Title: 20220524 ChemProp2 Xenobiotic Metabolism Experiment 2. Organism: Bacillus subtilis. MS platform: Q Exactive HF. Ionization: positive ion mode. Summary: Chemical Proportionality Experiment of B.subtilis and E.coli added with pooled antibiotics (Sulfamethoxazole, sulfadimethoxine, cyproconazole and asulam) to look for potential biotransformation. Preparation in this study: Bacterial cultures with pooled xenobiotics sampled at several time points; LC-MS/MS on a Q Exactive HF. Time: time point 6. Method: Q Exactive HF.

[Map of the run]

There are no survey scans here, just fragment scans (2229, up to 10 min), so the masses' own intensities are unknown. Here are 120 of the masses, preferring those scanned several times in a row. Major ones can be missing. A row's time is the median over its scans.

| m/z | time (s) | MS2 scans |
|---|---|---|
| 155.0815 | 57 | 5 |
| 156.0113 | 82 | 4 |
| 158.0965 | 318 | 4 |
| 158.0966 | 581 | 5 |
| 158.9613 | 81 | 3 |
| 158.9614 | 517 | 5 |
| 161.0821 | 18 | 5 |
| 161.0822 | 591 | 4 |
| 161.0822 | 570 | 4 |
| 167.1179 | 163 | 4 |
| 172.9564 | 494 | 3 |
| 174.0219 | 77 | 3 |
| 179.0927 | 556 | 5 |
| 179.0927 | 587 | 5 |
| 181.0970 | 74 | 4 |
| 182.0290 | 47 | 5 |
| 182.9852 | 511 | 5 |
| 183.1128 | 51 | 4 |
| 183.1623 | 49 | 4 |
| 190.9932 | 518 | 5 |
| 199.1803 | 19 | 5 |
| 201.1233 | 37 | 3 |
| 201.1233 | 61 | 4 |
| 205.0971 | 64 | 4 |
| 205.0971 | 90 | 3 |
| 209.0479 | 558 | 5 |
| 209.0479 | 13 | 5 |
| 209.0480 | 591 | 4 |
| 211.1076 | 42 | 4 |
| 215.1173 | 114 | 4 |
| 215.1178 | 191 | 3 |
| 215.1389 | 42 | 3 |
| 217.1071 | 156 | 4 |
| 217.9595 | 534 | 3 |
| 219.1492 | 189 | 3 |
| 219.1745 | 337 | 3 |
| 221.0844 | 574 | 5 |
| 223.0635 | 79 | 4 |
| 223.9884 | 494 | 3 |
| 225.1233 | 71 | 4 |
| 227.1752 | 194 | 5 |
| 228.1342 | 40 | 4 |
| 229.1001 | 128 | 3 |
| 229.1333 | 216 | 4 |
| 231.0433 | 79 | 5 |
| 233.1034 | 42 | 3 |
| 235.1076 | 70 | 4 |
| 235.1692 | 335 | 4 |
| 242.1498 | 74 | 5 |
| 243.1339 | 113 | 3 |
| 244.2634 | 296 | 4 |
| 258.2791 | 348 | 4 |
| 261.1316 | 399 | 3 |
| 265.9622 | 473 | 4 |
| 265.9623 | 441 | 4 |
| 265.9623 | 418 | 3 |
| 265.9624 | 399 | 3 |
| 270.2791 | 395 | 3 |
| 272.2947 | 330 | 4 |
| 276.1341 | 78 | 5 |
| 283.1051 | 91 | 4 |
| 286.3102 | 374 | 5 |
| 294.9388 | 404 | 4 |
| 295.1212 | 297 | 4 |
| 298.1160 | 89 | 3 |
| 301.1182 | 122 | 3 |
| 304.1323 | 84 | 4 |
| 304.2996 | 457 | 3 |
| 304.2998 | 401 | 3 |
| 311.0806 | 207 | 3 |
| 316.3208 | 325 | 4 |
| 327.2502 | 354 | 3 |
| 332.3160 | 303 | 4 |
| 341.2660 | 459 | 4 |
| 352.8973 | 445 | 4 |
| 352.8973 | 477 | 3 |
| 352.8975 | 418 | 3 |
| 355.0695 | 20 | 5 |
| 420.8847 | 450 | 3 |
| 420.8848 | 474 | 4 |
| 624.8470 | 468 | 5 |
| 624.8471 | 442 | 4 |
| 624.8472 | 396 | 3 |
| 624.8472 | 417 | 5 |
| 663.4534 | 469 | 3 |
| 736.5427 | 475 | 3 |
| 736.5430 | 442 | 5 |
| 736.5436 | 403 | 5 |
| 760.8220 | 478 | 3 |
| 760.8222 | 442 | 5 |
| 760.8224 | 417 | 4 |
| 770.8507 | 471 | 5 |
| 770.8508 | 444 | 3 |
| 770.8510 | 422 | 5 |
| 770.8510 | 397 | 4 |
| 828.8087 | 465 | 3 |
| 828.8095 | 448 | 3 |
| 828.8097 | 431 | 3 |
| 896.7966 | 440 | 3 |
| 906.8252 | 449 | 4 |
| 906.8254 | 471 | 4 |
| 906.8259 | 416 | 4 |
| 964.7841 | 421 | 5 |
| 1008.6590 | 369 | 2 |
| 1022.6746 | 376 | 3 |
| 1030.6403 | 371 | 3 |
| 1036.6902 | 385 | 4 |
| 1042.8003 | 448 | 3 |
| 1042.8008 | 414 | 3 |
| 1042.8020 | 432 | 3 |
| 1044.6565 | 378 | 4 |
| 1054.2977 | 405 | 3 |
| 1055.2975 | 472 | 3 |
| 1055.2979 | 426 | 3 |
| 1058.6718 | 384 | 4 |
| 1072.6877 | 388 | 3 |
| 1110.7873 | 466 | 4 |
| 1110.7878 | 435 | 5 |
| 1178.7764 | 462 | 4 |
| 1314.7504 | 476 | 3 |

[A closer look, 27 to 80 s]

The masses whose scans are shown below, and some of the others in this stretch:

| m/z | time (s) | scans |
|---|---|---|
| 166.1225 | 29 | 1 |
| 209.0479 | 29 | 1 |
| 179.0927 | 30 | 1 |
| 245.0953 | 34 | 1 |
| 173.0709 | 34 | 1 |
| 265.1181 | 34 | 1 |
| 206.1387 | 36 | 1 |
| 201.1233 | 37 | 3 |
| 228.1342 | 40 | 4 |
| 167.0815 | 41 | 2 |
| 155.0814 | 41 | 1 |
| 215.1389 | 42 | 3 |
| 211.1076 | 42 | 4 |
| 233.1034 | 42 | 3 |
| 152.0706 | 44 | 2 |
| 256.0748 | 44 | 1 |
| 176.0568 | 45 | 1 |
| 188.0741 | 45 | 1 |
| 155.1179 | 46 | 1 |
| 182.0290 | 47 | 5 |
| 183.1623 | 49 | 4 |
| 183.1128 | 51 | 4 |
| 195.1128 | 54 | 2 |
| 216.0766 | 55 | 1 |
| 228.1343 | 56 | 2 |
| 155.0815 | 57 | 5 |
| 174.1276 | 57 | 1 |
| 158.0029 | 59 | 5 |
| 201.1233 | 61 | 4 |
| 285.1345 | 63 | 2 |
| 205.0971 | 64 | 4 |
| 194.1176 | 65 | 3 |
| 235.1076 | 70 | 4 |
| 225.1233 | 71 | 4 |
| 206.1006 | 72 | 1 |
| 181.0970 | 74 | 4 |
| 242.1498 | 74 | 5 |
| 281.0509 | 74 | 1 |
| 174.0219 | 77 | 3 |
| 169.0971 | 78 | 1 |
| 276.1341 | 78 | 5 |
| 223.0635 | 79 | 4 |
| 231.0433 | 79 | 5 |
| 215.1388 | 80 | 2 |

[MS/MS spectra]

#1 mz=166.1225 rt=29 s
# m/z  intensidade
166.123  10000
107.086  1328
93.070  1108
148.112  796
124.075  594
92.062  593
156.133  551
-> The ion is C10H16NO+.
Fragment ions: 166.123 = precursor; 148.112 = C10H14N+; 124.075 = C7H10NO+; 107.086 = C8H11+; 93.070 = C7H9+; 92.062 = C7H8+•

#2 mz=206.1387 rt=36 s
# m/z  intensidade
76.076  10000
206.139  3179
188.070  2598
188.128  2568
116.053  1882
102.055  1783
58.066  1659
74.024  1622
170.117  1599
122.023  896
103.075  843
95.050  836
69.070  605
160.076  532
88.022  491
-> [M+H]+ of Dexpanthenol (C9H19NO4); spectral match. CC(C)(CO)C(O)C(=O)NCCCO. Belongs to Lipids and lipid-like molecules / Fatty Acyls.
Fragment ions: 206.139 = precursor; 188.128 = C9H18NO3+; 170.117 = C9H16NO2+; 103.075 = C5H11O2+ from *C(O)C(C)(C)CO; 102.055 = C4H8NO2+ from *C(=O)NCCCO; 95.050 = C6H7O+; 76.076 = C3H10NO+; 74.024 = C2H4NO2+; 69.070 = C5H9+; 58.066 = C3H8N+

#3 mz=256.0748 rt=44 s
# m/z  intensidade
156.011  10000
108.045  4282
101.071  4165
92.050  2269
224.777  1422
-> Tentative composition C10H14N3O3S+. Class: Benzene and substituted derivatives.
Fragment ions: 156.011 = C6H6NO2S+; 108.045 = C6H6NO+; 101.071 = C4H9N2O+; 92.050 = C6H6N+
Candidates for C10H13N3O3S [M+H]+, with the chance of each: N'-(4-aminophenyl)sulfonyl-3-oxobutanimidamide, CC(=O)CC(N)=NS(=O)(=O)c1ccc(N)cc1: 30%; N'-(4-aminophenyl)sulfonyl-3-hydroxybut-2-enimidamide, CC(O)=CC(N)=NS(=O)(=O)c1ccc(N)cc1: 5%; other: 65%

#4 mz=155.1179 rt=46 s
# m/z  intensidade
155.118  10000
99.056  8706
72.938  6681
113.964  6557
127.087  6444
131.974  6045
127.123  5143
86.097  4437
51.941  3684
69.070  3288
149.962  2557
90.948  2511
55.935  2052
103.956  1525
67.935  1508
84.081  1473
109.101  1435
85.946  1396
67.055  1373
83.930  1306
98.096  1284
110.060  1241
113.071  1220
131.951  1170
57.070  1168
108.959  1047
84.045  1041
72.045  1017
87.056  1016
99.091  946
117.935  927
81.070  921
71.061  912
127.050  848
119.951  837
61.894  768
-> The ion is C8H15N2O+. A better scan would help confirm this.
Fragment ions: 155.118 = precursor; 127.123 = C7H15N2+; 127.087 = C6H11N2O+; 113.071 = C5H9N2O+; 110.060 = C6H8NO+; 99.091 = C5H11N2+; 99.056 = C4H7N2O+; 98.096 = C6H12N+; 87.056 = C3H7N2O+; 86.097 = C5H12N+; 84.081 = C5H10N+; 84.045 = C4H6NO+; 81.070 = C6H9+; 72.045 = C3H6NO+; 71.061 = C3H7N2+; 69.070 = C5H9+; 67.055 = C5H7+; 57.070 = C4H9+

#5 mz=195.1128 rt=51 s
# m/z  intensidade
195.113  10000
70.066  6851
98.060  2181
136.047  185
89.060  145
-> Tentatively O=C1C2CCCN2C(=O)C2CCCN12 or a related isomer (C10H14N2O2, [M+H]+). Class: Carboxylic acids and derivatives.
Fragment ions: 195.113 = precursor; 98.060 = C5H8NO+; 70.066 = C4H8N+

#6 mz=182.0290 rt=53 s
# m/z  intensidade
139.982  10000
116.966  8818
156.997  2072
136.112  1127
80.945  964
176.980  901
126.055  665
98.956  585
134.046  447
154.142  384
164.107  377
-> Reads as inorganic or metal-containing ion.

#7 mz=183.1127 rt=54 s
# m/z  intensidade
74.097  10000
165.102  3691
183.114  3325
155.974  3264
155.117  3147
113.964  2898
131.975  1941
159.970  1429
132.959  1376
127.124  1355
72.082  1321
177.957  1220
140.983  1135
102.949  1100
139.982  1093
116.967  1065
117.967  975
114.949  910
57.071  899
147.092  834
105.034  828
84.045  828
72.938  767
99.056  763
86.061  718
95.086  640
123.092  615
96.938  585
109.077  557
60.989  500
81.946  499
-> Ion C9H15N2O2+, likely [M+H]+ of C9H14N2O2; structure open.
Fragment ions: 183.114 = precursor; 165.102 = C9H13N2O+; 155.117 = C8H15N2O+; 147.092 = C9H11N2+; 127.124 = C7H15N2+; 123.092 = C7H11N2+; 109.077 = C6H9N2+; 105.034 = C7H5O+; 99.056 = C4H7N2O+; 95.086 = C7H11+; 86.061 = C4H8NO+; 84.045 = C4H6NO+; 74.097 = C4H12N+; 72.082 = C4H10N+; 57.071 = C4H9+

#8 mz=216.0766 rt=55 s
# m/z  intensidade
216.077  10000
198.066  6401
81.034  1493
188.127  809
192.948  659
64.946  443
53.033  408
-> Ion C11H10N3O2+, likely [M+H]+ of C11H9N3O2; structure open.
Fragment ions: 216.077 = precursor; 198.066 = C11H8N3O+; 81.034 = C5H5O+
Candidates for C11H9N3O2 [M+H]+, with the chance of each: Pirquinozol, O=c1[nH]c2ccccc2c2cc(CO)nn12: 15%; O=C(Nc1ccccc1O)c1cccnn1 (in silico): 4%; N-(3-hydroxy-2-pyridinyl)pyridine-3-carboxamide, O=C(Nc1ncccc1O)c1cccnc1: 3%; other: 78%

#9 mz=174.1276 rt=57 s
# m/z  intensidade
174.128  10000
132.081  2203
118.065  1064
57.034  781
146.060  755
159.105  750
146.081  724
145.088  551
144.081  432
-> [M+H]+ of C12H15N, probably 2,2,4-Trimethyl-1,2-dihydroquinoline, CC1=CC(C)(C)Nc2ccccc21.
Fragment ions: 174.128 = precursor; 159.105 = C11H13N+•; 145.088 = C10H11N+•; 144.081 = C10H10N+; 132.081 = C9H10N+; 118.065 = C8H8N+
Candidates for C12H15N [M+H]+, with the chance of each: 2,2,4-Trimethyl-1,2-dihydroquinoline, CC1=CC(C)(C)Nc2ccccc21: 77%; other: 23%

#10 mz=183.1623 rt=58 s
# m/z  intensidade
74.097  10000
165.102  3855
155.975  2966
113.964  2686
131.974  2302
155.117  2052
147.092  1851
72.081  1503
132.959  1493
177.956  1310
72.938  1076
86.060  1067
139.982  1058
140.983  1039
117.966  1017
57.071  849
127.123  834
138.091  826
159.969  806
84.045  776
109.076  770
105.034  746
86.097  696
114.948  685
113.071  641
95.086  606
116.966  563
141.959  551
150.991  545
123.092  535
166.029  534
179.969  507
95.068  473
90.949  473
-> Low-mass fragments fit 123.092 C7H11N2+, 109.076 C6H9N2+, 86.097 C5H12N+, 74.097 C4H12N+, 72.081 C4H10N+.

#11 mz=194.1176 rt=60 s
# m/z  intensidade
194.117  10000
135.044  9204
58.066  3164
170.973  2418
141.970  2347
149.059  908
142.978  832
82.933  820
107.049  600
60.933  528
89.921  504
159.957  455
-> The ion is C11H16NO2+. A better scan would help confirm this.
Fragment ions: 194.117 = precursor; 149.059 = C9H9O2+; 135.044 = C8H7O2+; 107.049 = C7H7O+; 58.066 = C3H8N+

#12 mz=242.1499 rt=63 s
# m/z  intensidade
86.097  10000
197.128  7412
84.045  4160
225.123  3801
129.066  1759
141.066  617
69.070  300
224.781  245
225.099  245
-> Tentatively CC(C)CC1NC(=O)C(CCC(N)=O)NC1=O or a related isomer (C11H19N3O3, [M+H]+). Class: Carboxylic acids and derivatives.
Fragment ions: 225.123 = C11H17N2O3+; 197.128 = C10H17N2O2+; 141.066 = C6H9N2O2+; 129.066 = C5H9N2O2+; 86.097 = C5H12N+; 84.045 = C4H6NO+

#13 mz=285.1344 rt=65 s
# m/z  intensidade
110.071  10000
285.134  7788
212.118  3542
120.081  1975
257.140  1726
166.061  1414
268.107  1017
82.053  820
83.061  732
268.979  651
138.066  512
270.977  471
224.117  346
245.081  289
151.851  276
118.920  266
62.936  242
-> [M+H]+ of C15H16N4O2; probably CYCLO(-HIS-PHE), O=C1NC(Cc2cnc[nH]2)C(=O)NC1Cc1ccccc1 or a near isomer. Class: Carboxylic acids and derivatives.
Fragment ions: 285.134 = precursor; 268.107 = C15H14N3O2+; 257.140 = C14H17N4O+; 212.118 = C13H14N3+; 166.061 = C7H8N3O2+; 138.066 = C6H8N3O+; 120.081 = C8H10N+; 110.071 = C5H8N3+; 83.061 = C4H7N2+

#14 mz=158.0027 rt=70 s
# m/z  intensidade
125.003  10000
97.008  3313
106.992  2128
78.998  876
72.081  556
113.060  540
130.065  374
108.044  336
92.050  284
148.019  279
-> Unassigned.

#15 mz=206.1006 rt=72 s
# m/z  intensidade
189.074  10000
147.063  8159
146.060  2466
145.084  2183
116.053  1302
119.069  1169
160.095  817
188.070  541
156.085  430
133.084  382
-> The ion is C11H13N2O2+. The selected precursor is its M+1 isotope peak.

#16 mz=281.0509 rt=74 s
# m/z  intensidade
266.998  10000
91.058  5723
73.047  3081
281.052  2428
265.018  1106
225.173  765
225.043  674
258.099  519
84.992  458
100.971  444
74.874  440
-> Reads as siloxane background ion.

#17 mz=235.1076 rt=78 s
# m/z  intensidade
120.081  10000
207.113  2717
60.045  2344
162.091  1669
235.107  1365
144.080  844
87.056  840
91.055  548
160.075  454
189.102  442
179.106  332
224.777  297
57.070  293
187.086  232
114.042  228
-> Tentatively CYCLO(-PHE-SER), O=C1NC(Cc2ccccc2)C(=O)NC1CO or a related isomer (C12H14N2O3, [M+H]+). Class: Carboxylic acids and derivatives.
Fragment ions: 235.107 = precursor; 207.113 = C11H15N2O2+; 189.102 = C11H13N2O+; 162.091 = C10H12NO+; 160.075 = C10H10NO+; 144.080 = C10H10N+; 120.081 = C8H10N+; 91.055 = C7H7+; 87.056 = C3H7N2O+; 60.045 = C2H6NO+

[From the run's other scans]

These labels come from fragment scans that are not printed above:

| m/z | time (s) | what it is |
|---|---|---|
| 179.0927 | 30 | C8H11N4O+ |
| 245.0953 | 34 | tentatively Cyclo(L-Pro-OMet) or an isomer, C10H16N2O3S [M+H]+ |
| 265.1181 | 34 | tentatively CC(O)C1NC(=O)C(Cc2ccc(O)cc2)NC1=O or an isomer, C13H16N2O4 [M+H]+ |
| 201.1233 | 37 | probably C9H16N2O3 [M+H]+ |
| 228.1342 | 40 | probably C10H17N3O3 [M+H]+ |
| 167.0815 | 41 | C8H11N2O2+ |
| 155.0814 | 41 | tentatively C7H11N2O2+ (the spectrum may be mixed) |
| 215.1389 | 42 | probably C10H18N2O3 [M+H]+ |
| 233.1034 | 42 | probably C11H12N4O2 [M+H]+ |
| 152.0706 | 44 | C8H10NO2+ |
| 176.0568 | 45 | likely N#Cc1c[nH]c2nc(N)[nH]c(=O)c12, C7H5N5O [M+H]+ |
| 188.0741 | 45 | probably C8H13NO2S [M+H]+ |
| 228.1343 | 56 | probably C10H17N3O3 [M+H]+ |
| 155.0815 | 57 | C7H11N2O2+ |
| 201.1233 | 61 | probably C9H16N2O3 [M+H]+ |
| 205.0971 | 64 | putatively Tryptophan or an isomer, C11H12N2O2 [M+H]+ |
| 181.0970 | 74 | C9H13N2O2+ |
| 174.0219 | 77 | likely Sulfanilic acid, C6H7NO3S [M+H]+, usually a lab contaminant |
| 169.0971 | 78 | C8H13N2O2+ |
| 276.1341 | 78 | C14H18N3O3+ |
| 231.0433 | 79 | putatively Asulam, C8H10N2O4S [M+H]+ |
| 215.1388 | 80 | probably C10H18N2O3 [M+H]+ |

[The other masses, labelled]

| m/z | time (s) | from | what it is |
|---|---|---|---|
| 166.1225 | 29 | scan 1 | C10H16NO+ |
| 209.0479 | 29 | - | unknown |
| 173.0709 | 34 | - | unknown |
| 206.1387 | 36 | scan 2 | putatively Dexpanthenol, C9H19NO4 [M+H]+ |
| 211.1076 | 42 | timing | probably [M+H-NH3]+ of the molecule that gives 228.1342 (C10H17N3O3) |
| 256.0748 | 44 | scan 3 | tentatively C10H14N3O3S+ |
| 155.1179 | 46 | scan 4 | probably C8H15N2O+ |
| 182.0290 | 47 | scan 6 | probably an inorganic or metal-containing ion |
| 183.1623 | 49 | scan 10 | unknown |
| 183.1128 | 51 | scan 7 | probably C9H14N2O2 [M+H]+ |
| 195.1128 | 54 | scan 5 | tentatively O=C1C2CCCN2C(=O)C2CCCN12 or an isomer, C10H14N2O2 [M+H]+ |
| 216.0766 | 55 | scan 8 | probably C11H9N3O2 [M+H]+ |
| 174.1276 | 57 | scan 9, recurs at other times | likely 2,2,4-Trimethyl-1,2-dihydroquinoline, C12H15N [M+H]+, usually a lab contaminant (perhaps background, or a peak's tail) |
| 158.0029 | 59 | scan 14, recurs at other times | unknown (perhaps background, or a peak's tail) |
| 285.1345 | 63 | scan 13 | likely CYCLO(-HIS-PHE) or an isomer, C15H16N4O2 [M+H]+ |
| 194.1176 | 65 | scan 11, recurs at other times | probably C11H16NO2+ (perhaps background, or a peak's tail) |
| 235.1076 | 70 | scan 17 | tentatively CYCLO(-PHE-SER) or an isomer, C12H14N2O3 [M+H]+ |
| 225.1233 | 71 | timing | probably [M+H-NH3]+ of the molecule that gives 242.1498 (tentatively CC(C)CC1NC(=O)C(CCC(N)=O)NC1=O or an isomer) |
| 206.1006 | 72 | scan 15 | perhaps an isotope peak of C11H13N2O2+ |
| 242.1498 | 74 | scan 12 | tentatively CC(C)CC1NC(=O)C(CCC(N)=O)NC1=O or an isomer, C11H19N3O3 [M+H]+ |
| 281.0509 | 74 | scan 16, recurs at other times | probably a siloxane background ion (perhaps background, or a peak's tail) |
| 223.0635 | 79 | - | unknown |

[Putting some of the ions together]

- At 40 s, 2 masses probably come from one molecule, C10H17N3O3: 228.1342 [M+H]+ and 211.1076 [M+H-NH3]+.
- At 74 s, 2 masses probably come from one molecule, tentatively CC(C)CC1NC(=O)C(CCC(N)=O)NC1=O or an isomer (C11H19N3O3): 242.1498 [M+H]+ and 225.1233 [M+H-NH3]+.